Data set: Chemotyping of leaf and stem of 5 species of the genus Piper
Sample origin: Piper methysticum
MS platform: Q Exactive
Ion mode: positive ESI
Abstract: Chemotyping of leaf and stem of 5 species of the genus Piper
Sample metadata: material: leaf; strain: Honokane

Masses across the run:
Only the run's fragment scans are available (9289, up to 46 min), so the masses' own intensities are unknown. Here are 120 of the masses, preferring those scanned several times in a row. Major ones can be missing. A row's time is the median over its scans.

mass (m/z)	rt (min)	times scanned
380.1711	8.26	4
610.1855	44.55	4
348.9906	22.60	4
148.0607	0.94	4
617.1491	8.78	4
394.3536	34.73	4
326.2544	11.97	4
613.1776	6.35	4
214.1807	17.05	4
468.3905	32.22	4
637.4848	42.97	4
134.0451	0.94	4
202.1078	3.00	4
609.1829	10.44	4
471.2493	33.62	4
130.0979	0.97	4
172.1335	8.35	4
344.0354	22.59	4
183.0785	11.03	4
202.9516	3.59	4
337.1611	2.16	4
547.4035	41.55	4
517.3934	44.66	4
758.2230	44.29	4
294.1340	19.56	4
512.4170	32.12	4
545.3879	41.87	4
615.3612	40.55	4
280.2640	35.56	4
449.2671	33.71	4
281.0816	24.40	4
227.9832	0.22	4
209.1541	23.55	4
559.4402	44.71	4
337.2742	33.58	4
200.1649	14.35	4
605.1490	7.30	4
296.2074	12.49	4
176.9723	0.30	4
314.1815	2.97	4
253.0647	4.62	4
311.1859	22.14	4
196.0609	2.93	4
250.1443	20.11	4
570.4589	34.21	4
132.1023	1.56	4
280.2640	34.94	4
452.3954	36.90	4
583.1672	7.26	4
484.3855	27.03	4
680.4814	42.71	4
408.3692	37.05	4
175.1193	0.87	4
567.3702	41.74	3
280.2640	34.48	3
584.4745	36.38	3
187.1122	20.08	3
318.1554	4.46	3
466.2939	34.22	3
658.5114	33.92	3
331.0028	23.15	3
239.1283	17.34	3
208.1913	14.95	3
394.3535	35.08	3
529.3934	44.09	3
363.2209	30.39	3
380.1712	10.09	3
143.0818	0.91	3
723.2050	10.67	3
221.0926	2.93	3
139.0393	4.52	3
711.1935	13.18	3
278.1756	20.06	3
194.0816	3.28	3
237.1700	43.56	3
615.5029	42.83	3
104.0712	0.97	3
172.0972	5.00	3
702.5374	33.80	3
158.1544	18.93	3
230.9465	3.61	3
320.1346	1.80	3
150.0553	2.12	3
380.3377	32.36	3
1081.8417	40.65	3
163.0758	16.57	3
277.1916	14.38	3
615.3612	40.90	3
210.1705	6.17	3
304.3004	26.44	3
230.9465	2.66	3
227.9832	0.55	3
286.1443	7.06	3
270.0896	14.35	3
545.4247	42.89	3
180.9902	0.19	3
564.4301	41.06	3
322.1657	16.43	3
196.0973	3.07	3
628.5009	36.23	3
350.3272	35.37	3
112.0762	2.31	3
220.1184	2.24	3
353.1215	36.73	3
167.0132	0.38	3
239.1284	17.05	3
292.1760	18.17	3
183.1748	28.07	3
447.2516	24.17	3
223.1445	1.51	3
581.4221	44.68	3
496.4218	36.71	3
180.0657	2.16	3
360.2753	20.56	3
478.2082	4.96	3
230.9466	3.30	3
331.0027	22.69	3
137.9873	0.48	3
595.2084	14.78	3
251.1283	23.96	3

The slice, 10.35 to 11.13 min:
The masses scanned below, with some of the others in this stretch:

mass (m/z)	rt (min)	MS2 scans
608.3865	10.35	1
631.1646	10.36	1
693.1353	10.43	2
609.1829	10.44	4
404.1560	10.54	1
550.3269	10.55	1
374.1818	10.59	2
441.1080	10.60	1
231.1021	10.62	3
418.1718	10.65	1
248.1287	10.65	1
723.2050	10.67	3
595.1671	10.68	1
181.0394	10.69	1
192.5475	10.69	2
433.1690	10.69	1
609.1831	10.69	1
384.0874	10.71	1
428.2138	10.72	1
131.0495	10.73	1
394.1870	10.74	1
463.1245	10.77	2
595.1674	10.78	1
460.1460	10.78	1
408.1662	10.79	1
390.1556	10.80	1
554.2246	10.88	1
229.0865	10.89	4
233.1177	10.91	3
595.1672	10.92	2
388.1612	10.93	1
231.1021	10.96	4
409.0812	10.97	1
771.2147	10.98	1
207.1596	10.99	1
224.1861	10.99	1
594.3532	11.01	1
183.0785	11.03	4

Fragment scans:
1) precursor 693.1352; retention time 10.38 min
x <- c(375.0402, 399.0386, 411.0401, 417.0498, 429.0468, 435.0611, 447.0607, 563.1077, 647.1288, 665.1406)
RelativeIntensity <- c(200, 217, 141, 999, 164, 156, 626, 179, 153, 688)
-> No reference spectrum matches. No formula scored well. Precursor loses CO to 665.1406, CH2O2 to 647.1288.

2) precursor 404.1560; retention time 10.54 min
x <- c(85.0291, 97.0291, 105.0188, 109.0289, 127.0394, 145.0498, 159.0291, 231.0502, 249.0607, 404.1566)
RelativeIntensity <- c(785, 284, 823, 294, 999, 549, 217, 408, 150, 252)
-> C17H26NO10+; most likely C17H22O10 as [M+NH4]+. No structure assigned. (p = 1.00).
Ranked candidates for C17H22O10 [M+NH4]+:
O=C(O)CC(=O)OCC1OC(OCCc2ccc(O)cc2)C(O)C(O)C1O: 0.15
O=C(O)CC(=O)OCC1OC(Oc2ccc(CCO)cc2)C(O)C(O)C1O (in silico): 0.05
none of these: 0.80
Peak assignments:
85.0291 C4H5O2+
97.0291 C5H5O2+
105.0188 C3H5O4+
109.0289 C6H5O2+
127.0394 C6H7O3+
145.0498 C6H9O4+
159.0291 C6H7O5+
231.0502 C9H11O7+
249.0607 C9H13O8+
404.1566 C17H26NO10+ (precursor)

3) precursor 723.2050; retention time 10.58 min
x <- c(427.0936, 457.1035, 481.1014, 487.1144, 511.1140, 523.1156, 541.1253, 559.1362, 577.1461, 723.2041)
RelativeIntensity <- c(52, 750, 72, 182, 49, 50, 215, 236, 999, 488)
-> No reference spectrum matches. Formula candidates: C35H35N2O15+, score 0.50. If C35H35N2O15+: fragments: 577.1461 C29H25N2O11+, 559.1362 C29H23N2O10+, 541.1253 C29H21N2O9+, 511.1140 C28H19N2O8+, 487.1144 C26H19N2O8+, 457.1035 C25H17N2O7+, 427.0936 C24H15N2O6+. Precursor loses C6H10O4 to 577.1461.

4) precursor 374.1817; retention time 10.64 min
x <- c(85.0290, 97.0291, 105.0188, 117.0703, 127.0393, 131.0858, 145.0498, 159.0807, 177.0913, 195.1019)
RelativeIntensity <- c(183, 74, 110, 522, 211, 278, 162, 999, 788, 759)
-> C17H28NO8+; most likely C17H24O8 as [M+NH4]+. No structure assigned. (p = 0.98).
Ranked candidates for C17H24O8 [M+NH4]+:
Benzenepentanoic acid, beta-(hexopyranosyloxy)-, O=C(O)CC(CCc1ccccc1)OC1OC(CO)C(O)C(O)C1O: 0.11
none of these: 0.89
Peak assignments:
85.0290 C4H5O2+
97.0291 C5H5O2+
105.0188 C3H5O4+
117.0703 C9H9+
127.0393 C6H7O3+
131.0858 C10H11+
145.0498 C6H9O4+
159.0807 C11H11O+
177.0913 C11H13O2+
195.1019 C11H15O3+

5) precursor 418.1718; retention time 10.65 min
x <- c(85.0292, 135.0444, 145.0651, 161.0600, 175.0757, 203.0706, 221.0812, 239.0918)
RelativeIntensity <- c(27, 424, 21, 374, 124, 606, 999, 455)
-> C18H28NO10+; most likely C18H24O10 as [M+NH4]+. No structure assigned. (p = 0.99).
Peak assignments:
135.0444 C8H7O2+
161.0600 C10H9O2+
175.0757 C11H11O2+
203.0706 C12H11O3+
221.0812 C12H13O4+
239.0918 C12H15O5+

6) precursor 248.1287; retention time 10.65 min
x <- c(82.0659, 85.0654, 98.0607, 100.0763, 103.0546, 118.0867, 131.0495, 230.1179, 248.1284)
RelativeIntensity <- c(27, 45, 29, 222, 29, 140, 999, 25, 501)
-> C14H18NO3+; most likely C14H17NO3 as [M+H]+. No structure assigned. (p = 0.93).
Ranked candidates for C14H17NO3 [M+H]+:
O=C(C=Cc1ccccc1)N1CCC(O)C(O)C1: 0.26
none of these: 0.74
Peak assignments:
85.0654 C5H9O+
100.0763 C5H10NO+
118.0867 C5H12NO2+
131.0495 C9H7O+
248.1284 C14H18NO3+ (precursor)

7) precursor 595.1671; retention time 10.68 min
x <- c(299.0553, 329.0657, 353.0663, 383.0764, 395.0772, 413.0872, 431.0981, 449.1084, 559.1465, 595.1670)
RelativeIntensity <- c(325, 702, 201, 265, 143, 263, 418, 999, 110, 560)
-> Composition C27H31O15+; not identified further. (p = 1.00).
Peak assignments:
299.0553 C16H11O6+
329.0657 C17H13O7+
353.0663 C19H13O7+
383.0764 C20H15O8+
413.0872 C21H17O9+
431.0981 C21H19O10+
449.1084 C21H21O11+
559.1465 C27H27O13+ loss of 2 H2O
595.1670 C27H31O15+ (precursor)

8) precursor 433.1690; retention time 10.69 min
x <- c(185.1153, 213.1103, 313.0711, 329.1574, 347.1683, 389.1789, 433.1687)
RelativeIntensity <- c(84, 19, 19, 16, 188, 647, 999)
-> C17H30NaO11+; most likely C17H30O11 as [M+Na]+. No structure assigned. (p = 0.97).
Peak assignments:
185.1153 C8H18NaO3+
347.1683 C14H28NaO8+ loss of C3H2O3
389.1789 C16H30NaO9+ loss of CO2
433.1687 C17H30NaO11+ (precursor)

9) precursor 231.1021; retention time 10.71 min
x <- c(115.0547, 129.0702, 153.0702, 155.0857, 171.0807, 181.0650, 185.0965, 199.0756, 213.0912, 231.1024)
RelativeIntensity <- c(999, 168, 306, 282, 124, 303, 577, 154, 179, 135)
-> [M+H]+ of Kawain (C14H14O3); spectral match. COC1=CC(=O)OC(C=Cc2ccccc2)C1 No standard was run, so an isomer is possible.
Peak assignments:
115.0547 C9H7+
129.0702 C10H9+
153.0702 C12H9+ loss of C2H6O3
155.0857 C12H11+ loss of C2H4O3
171.0807 C12H11O+ loss of C2H4O2
181.0650 C13H9O+
185.0965 C13H13O+ loss of CH2O2
199.0756 C13H11O2+ loss of CH4O
213.0912 C14H13O2+ loss of H2O
231.1024 C14H15O3+ (precursor)

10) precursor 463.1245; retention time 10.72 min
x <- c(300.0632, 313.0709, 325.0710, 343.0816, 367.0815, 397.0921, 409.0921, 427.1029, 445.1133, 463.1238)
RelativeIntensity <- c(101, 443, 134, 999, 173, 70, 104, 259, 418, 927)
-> Composition C22H23O11+; not identified further. (p = 1.00). Likely class: Flavonoids.
Peak assignments:
300.0632 C16H12O6+•
313.0709 C17H13O6+
325.0710 C18H13O6+
343.0816 C18H15O7+
367.0815 C20H15O7+
397.0921 C21H17O8+
409.0921 C22H17O8+ loss of 3 H2O
427.1029 C22H19O9+ loss of 2 H2O
445.1133 C22H21O10+ loss of H2O
463.1238 C22H23O11+ (precursor)

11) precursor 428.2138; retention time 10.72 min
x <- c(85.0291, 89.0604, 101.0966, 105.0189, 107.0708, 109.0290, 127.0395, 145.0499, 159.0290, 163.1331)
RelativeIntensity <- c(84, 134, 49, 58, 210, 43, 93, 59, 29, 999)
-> Appears at about the same time as scan 8, and the two masses fit one molecule, C17H30O11, as [M+Na]+ there and [M+NH4]+ here. So this ion is probably C17H34NO11+.
Ranked candidates for C17H30O11 [M+NH4]+:
CCCCOCCOCCOC1OC(COC(=O)CC(=O)O)C(O)C(O)C1O (in silico): 0.22
none of these: 0.78
Peak assignments:
85.0291 C4H5O2+
89.0604 C4H9O2+
101.0966 C6H13O+
105.0189 C3H5O4+
107.0708 C4H11O3+
109.0290 C6H5O2+
127.0395 C6H7O3+
145.0499 C6H9O4+
163.1331 C8H19O3+

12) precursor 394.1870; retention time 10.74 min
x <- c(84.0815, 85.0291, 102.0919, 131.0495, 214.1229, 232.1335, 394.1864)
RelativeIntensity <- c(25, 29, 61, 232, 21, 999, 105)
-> C20H28NO7+; most likely C20H27NO7 as [M+H]+. No structure assigned. (p = 0.81).
Peak assignments:
102.0919 C5H12NO+
131.0495 C9H7O+
232.1335 C14H18NO2+
394.1864 C20H28NO7+ (precursor)

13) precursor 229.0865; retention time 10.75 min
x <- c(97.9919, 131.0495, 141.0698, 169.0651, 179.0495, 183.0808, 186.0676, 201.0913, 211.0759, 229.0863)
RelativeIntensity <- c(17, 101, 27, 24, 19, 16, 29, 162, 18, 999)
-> [M+H]+, C14H12O3, COc1cc(C=Cc2ccccc2)oc(=O)c1, Desmethoxyyangonin [level 2] Stereochemistry is not determined.
Peak assignments:
131.0495 C9H7O+ loss of C5H6O2
141.0698 C11H9+ loss of C3H4O3
169.0651 C12H9O+ loss of C2H4O2
179.0495 C13H7O+
183.0808 C13H11O+ loss of CH2O2
186.0676 C12H10O2+•
201.0913 C13H13O2+ loss of CO
211.0759 C14H11O2+ loss of H2O
229.0863 C14H13O3+ (precursor)

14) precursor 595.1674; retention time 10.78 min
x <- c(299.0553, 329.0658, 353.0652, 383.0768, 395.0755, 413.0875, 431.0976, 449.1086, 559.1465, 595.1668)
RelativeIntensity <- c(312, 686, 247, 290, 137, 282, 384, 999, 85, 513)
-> Composition C27H31O15+; not identified further. (p = 1.00).
Peak assignments:
299.0553 C16H11O6+
329.0658 C17H13O7+
383.0768 C20H15O8+
413.0875 C21H17O9+
431.0976 C21H19O10+
449.1086 C21H21O11+
559.1465 C27H27O13+ loss of 2 H2O
595.1668 C27H31O15+ (precursor)

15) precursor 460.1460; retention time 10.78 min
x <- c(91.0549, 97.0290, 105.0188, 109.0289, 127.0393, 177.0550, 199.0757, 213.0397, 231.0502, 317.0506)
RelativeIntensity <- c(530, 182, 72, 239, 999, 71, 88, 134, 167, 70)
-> C19H26NO12+; most likely C19H22O12 as [M+NH4]+. No structure assigned. (p = 0.97).
Peak assignments:
91.0549 C7H7+
97.0290 C5H5O2+
105.0188 C3H5O4+
109.0289 C6H5O2+
127.0393 C6H7O3+
177.0550 C10H9O3+
199.0757 C13H11O2+
213.0397 C9H9O6+
231.0502 C9H11O7+
317.0506 C12H13O10+

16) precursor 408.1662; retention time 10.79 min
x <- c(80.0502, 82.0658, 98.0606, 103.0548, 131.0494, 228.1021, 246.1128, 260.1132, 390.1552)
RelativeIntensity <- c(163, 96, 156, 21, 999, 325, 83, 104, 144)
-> C20H26NO8+; most likely C20H25NO8 as [M+H]+. No structure assigned. (p = 0.98).
Peak assignments:
80.0502 C5H6N+
82.0658 C5H8N+
98.0606 C5H8NO+
131.0494 C9H7O+
228.1021 C14H14NO2+
246.1128 C14H16NO3+
260.1132 C11H18NO6+
390.1552 C20H24NO7+ loss of H2O

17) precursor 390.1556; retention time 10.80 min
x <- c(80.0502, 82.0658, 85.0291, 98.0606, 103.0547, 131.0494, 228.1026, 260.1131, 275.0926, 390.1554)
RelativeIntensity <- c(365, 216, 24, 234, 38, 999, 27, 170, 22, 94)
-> Elutes with scan 16, and the two masses fit one molecule, C20H25NO8, as [M+H]+ there and [M+H-H2O]+ here. The ion is then C20H24NO7+.
Peak assignments:
80.0502 C5H6N+
82.0658 C5H8N+
98.0606 C5H8NO+
131.0494 C9H7O+
260.1131 C11H18NO6+
390.1554 C20H24NO7+ (precursor)

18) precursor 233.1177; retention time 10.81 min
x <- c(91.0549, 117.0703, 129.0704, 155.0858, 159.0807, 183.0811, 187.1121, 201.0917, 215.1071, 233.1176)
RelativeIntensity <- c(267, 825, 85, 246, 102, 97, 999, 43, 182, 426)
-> Putatively Dihydrokavain (C14H16O3, [M+H]+): c1ccccc1CCC1CC(OC)=CC(=O)O1.
Peak assignments:
91.0549 C7H7+ benzyl/tropylium
117.0703 C9H9+
129.0704 C10H9+
155.0858 C12H11+ loss of C2H6O3
159.0807 C11H11O+ loss of C3H6O2
183.0811 C13H11O+
187.1121 C13H15O+ loss of CH2O2
201.0917 C13H13O2+ loss of CH4O
215.1071 C14H15O2+ loss of H2O
233.1176 C14H17O3+ (precursor)

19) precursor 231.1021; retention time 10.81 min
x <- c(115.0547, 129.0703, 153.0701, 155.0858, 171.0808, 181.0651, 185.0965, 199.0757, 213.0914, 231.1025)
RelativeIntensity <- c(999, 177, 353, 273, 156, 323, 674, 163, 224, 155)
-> Neutral formula C14H14O3 ([M+H]+); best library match Kawain, SMILES COC1=CC(=O)OC(C=Cc2ccccc2)C1. Isomers are not excluded.
Peak assignments:
115.0547 C9H7+
129.0703 C10H9+
153.0701 C12H9+ loss of C2H6O3
155.0858 C12H11+ loss of C2H4O3
171.0808 C12H11O+ loss of C2H4O2
181.0651 C13H9O+
185.0965 C13H13O+ loss of CH2O2
199.0757 C13H11O2+ loss of CH4O
213.0914 C14H13O2+ loss of H2O
231.1025 C14H15O3+ (precursor)

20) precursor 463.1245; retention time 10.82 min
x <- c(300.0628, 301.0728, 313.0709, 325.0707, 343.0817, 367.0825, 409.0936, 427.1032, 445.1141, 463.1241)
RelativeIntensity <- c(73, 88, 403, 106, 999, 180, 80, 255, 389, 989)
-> Composition C22H23O11+; not identified further. (p = 1.00). Likely class: Flavonoids.
Peak assignments:
313.0709 C17H13O6+
325.0707 C18H13O6+
343.0817 C18H15O7+
367.0825 C20H15O7+
409.0936 C22H17O8+ loss of 3 H2O
427.1032 C22H19O9+ loss of 2 H2O
445.1141 C22H21O10+ loss of H2O
463.1241 C22H23O11+ (precursor)

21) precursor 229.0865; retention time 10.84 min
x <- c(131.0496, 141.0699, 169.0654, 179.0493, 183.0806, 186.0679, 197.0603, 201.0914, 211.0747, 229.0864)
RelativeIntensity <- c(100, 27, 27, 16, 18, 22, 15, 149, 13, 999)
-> Level 2: Desmethoxyyangonin | C14H12O3 | [M+H]+ | COc1cc(C=Cc2ccccc2)oc(=O)c1 A positional isomer or stereoisomer could give the same spectrum.
Peak assignments:
131.0496 C9H7O+ loss of C5H6O2
141.0699 C11H9+ loss of C3H4O3
169.0654 C12H9O+ loss of C2H4O2
179.0493 C13H7O+
183.0806 C13H11O+ loss of CH2O2
186.0679 C12H10O2+•
197.0603 C13H9O2+ loss of CH4O
201.0914 C13H13O2+ loss of CO
229.0864 C14H13O3+ (precursor)

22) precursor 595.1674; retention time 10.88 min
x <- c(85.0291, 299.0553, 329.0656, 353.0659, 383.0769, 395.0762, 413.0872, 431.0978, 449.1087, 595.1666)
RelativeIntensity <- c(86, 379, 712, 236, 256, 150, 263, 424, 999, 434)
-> Composition C27H31O15+; not identified further. (p = 1.00).
Peak assignments:
85.0291 C4H5O2+
299.0553 C16H11O6+
329.0656 C17H13O7+
353.0659 C19H13O7+
383.0769 C20H15O8+
413.0872 C21H17O9+
431.0978 C21H19O10+
449.1087 C21H21O11+
595.1666 C27H31O15+ (precursor)

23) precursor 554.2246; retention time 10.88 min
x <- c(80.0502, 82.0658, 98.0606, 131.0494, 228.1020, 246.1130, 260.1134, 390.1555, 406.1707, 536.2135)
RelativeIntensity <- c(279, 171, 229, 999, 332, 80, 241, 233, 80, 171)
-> Composition C26H36NO12+; not identified further. (p = 0.99).
Peak assignments:
80.0502 C5H6N+
82.0658 C5H8N+
98.0606 C5H8NO+
131.0494 C9H7O+
228.1020 C14H14NO2+
246.1130 C14H16NO3+
260.1134 C11H18NO6+
390.1555 C20H24NO7+
406.1707 C17H28NO10+
536.2135 C26H34NO11+ loss of H2O

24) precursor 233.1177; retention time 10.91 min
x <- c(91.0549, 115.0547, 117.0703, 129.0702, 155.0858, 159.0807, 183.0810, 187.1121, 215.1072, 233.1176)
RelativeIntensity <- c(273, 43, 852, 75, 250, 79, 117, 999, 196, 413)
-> Putatively Dihydrokavain (C14H16O3, [M+H]+): COC1=CC(=O)OC(CCc2ccccc2)C1 Regioisomers cannot be ruled out by MS2.
Peak assignments:
91.0549 C7H7+ benzyl/tropylium
115.0547 C9H7+
117.0703 C9H9+
129.0702 C10H9+
155.0858 C12H11+ loss of C2H6O3
159.0807 C11H11O+ loss of C3H6O2
183.0810 C13H11O+
187.1121 C13H15O+ loss of CH2O2
215.1072 C14H15O2+ loss of H2O
233.1176 C14H17O3+ (precursor)

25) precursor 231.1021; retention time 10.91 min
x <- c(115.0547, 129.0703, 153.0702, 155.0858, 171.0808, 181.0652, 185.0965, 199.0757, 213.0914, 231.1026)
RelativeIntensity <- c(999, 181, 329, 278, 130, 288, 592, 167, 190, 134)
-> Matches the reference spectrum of Kawain. Formula C14H14O3, ion [M+H]+, structure COC1=CC(=O)OC(C=Cc2ccccc2)C1.
Peak assignments:
115.0547 C9H7+
129.0703 C10H9+
153.0702 C12H9+ loss of C2H6O3
155.0858 C12H11+ loss of C2H4O3
171.0808 C12H11O+ loss of C2H4O2
181.0652 C13H9O+
185.0965 C13H13O+ loss of CH2O2
199.0757 C13H11O2+ loss of CH4O
213.0914 C14H13O2+ loss of H2O
231.1026 C14H15O3+ (precursor)

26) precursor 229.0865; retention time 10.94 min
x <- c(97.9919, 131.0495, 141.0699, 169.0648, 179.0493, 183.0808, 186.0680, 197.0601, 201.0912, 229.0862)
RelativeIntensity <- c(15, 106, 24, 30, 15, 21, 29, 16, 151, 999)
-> Desmethoxyyangonin, C14H12O3, [M+H]+, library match (level 2). SMILES COc1cc(C=Cc2ccccc2)oc(=O)c1.
Peak assignments:
131.0495 C9H7O+ loss of C5H6O2
141.0699 C11H9+ loss of C3H4O3
169.0648 C12H9O+ loss of C2H4O2
179.0493 C13H7O+
183.0808 C13H11O+ loss of CH2O2
186.0680 C12H10O2+•
197.0601 C13H9O2+ loss of CH4O
201.0912 C13H13O2+ loss of CO
229.0862 C14H13O3+ (precursor)

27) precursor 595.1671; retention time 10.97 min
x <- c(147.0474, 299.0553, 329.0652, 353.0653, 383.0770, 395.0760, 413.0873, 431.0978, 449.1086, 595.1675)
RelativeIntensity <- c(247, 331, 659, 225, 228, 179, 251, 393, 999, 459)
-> Composition C27H31O15+; not identified further. (p = 1.00).
Peak assignments:
299.0553 C16H11O6+
353.0653 C19H13O7+
383.0770 C20H15O8+
413.0873 C21H17O9+
431.0978 C21H19O10+
449.1086 C21H21O11+
595.1675 C27H31O15+ (precursor)

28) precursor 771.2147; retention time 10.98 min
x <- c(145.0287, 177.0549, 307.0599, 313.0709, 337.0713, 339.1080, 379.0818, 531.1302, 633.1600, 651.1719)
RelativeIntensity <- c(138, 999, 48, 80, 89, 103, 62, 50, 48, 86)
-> Composition C37H39O18+; not identified further. (p = 1.00). Likely class: Flavonoids.
Peak assignments:
145.0287 C9H5O2+
177.0549 C10H9O3+
307.0599 C18H11O5+
313.0709 C17H13O6+
337.0713 C19H13O6+
339.1080 C16H19O8+
379.0818 C21H15O7+
531.1302 C29H23O10+
633.1600 C33H29O13+
651.1719 C33H31O14+

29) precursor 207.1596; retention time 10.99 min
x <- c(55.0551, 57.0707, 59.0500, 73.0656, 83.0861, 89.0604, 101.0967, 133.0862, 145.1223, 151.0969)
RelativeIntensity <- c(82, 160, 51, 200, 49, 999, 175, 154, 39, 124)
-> C10H22O4, seen as [M+H]+; assigned to Triethylene glycol monobutyl ether, CCCCOCCOCCOCCO. (p = 0.95). Likely class: Organooxygen compounds.
Ranked candidates for C10H22O4 [M+H]+:
Triethylene glycol monobutyl ether, CCCCOCCOCCOCCO: 0.95
none of these: 0.05
Peak assignments:
55.0551 C4H7+
57.0707 C4H9+ from *CCCC
59.0500 C3H7O+
73.0656 C4H9O+ from *OCCCC
83.0861 C6H11+
89.0604 C4H9O2+ from *CCOCCO
101.0967 C6H13O+ from *CCOCCCC
133.0862 C6H13O3+ from *CCOCCOCCO
151.0969 C6H15O4+ from *OCCOCCOCCO

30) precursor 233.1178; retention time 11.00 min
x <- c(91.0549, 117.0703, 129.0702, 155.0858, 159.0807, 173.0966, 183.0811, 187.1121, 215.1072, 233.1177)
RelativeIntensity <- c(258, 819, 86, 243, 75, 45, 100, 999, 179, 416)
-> [M+H]+ of Dihydrokavain (C14H16O3); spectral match. COC1=CC(=O)OC(CCc2ccccc2)C1.
Peak assignments:
91.0549 C7H7+ benzyl/tropylium
117.0703 C9H9+
129.0702 C10H9+
155.0858 C12H11+ loss of C2H6O3
159.0807 C11H11O+ loss of C3H6O2
173.0966 C12H13O+ loss of C2H4O2
183.0811 C13H11O+
187.1121 C13H15O+ loss of CH2O2
215.1072 C14H15O2+ loss of H2O
233.1177 C14H17O3+ (precursor)

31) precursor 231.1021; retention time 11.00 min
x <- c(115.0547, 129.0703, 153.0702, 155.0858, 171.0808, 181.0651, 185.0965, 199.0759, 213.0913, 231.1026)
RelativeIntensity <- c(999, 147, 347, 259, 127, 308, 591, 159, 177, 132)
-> [M+H]+, C14H14O3, COC1=CC(=O)OC(C=Cc2ccccc2)C1, Kawain [level 2] Regioisomers cannot be ruled out by MS2.
Peak assignments:
115.0547 C9H7+
129.0703 C10H9+
153.0702 C12H9+ loss of C2H6O3
155.0858 C12H11+ loss of C2H4O3
171.0808 C12H11O+ loss of C2H4O2
181.0651 C13H9O+
185.0965 C13H13O+ loss of CH2O2
199.0759 C13H11O2+ loss of CH4O
213.0913 C14H13O2+ loss of H2O
231.1026 C14H15O3+ (precursor)

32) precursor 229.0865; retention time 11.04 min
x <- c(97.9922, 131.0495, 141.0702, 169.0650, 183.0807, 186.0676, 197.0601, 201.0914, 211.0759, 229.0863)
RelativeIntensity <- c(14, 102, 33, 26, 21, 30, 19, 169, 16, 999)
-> Level 2: Desmethoxyyangonin | C14H12O3 | [M+H]+ | COc1cc(C=Cc2ccccc2)oc(=O)c1.
Peak assignments:
131.0495 C9H7O+ loss of C5H6O2
141.0702 C11H9+ loss of C3H4O3
169.0650 C12H9O+ loss of C2H4O2
183.0807 C13H11O+ loss of CH2O2
186.0676 C12H10O2+•
197.0601 C13H9O2+ loss of CH4O
201.0914 C13H13O2+ loss of CO
211.0759 C14H11O2+ loss of H2O
229.0863 C14H13O3+ (precursor)

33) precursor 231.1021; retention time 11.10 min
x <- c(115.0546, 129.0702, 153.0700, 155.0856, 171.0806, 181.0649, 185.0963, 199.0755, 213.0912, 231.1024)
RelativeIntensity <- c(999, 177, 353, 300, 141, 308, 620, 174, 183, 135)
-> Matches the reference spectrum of Kawain. Formula C14H14O3, ion [M+H]+, structure C(=CC1CC(OC)=CC(=O)O1)c1ccccc1. No standard was run, so an isomer is possible.
Peak assignments:
115.0546 C9H7+
129.0702 C10H9+
153.0700 C12H9+ loss of C2H6O3
155.0856 C12H11+ loss of C2H4O3
171.0806 C12H11O+ loss of C2H4O2
181.0649 C13H9O+
185.0963 C13H13O+ loss of CH2O2
199.0755 C13H11O2+ loss of CH4O
213.0912 C14H13O2+ loss of H2O
231.1024 C14H15O3+ (precursor)

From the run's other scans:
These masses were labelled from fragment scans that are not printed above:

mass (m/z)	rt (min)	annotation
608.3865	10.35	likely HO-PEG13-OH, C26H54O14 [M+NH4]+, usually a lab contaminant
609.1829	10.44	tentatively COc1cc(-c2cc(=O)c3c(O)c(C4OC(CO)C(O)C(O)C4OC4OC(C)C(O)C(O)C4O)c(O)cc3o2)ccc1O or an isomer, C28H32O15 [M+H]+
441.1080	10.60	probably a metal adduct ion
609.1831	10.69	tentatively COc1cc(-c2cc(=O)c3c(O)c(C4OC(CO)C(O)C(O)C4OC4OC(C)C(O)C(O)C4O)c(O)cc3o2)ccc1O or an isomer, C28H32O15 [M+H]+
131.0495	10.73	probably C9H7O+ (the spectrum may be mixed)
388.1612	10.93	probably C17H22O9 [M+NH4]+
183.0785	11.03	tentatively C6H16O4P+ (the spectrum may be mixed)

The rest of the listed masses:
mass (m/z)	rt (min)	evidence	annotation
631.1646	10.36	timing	probably [M+Na]+ of the molecule that gives 609.1829 (C28H32O15)
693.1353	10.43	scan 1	not assigned
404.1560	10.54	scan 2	probably C17H22O10 [M+NH4]+
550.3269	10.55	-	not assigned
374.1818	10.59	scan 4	probably C17H24O8 [M+NH4]+
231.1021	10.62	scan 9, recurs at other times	putatively Kawain, C14H14O3 [M+H]+ (perhaps background, or a peak's tail)
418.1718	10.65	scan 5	probably C18H24O10 [M+NH4]+
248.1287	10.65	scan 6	probably C14H17NO3 [M+H]+
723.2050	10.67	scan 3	not assigned
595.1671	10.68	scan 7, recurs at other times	C27H31O15+ (perhaps background, or a peak's tail)
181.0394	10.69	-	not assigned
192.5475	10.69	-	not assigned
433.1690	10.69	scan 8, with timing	probably [M+Na]+ of the molecule that gives 428.2138 (C17H30O11)
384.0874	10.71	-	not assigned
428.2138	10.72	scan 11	probably C17H30O11 [M+NH4]+
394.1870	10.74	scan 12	probably C20H27NO7 [M+H]+
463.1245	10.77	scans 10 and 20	C22H23O11+
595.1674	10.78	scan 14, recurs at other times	C27H31O15+ (perhaps background, or a peak's tail)
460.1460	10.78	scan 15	probably C19H22O12 [M+NH4]+
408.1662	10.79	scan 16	probably C20H25NO8 [M+H]+
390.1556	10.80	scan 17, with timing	probably [M+H-H2O]+ of the molecule that gives 408.1662 (C20H25NO8)
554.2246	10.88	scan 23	C26H36NO12+
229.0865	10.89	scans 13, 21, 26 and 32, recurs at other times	putatively Desmethoxyyangonin, C14H12O3 [M+H]+ (perhaps background, or a peak's tail)
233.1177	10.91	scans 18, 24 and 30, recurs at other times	putatively Dihydrokavain, C14H16O3 [M+H]+ (perhaps background, or a peak's tail)
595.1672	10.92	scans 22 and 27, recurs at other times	C27H31O15+ (perhaps background, or a peak's tail)
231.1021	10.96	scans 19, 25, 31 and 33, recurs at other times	putatively Kawain, C14H14O3 [M+H]+ (perhaps background, or a peak's tail)
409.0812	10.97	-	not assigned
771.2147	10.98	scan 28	C37H39O18+
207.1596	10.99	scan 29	Triethylene glycol monobutyl ether, C10H22O4 [M+H]+, usually a lab contaminant
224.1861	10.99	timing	probably [M+NH4]+ of the molecule that gives 207.1596 (Triethylene glycol monobutyl ether), usually a lab contaminant
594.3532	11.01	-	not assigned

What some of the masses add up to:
- At 10.44 min, 2 masses probably come from one molecule, tentatively COc1cc(-c2cc(=O)c3c(O)c(C4OC(CO)C(O)C(O)C4OC4OC(C)C(O)C(O)C4O)c(O)cc3o2)ccc1O or an isomer (C28H32O15): 609.1829 [M+H]+ and 631.1646 [M+Na]+.
- At 10.72 min, 2 masses probably come from one molecule, C17H30O11: 428.2138 [M+NH4]+ and 433.1690 [M+Na]+.
- At 10.79 min, 2 masses probably come from one molecule, C20H25NO8: 408.1662 [M+H]+ and 390.1556 [M+H-H2O]+.
- At 10.99 min, 2 masses probably come from one molecule, Triethylene glycol monobutyl ether (C10H22O4), usually a lab contaminant: 207.1596 [M+H]+ and 224.1861 [M+NH4]+.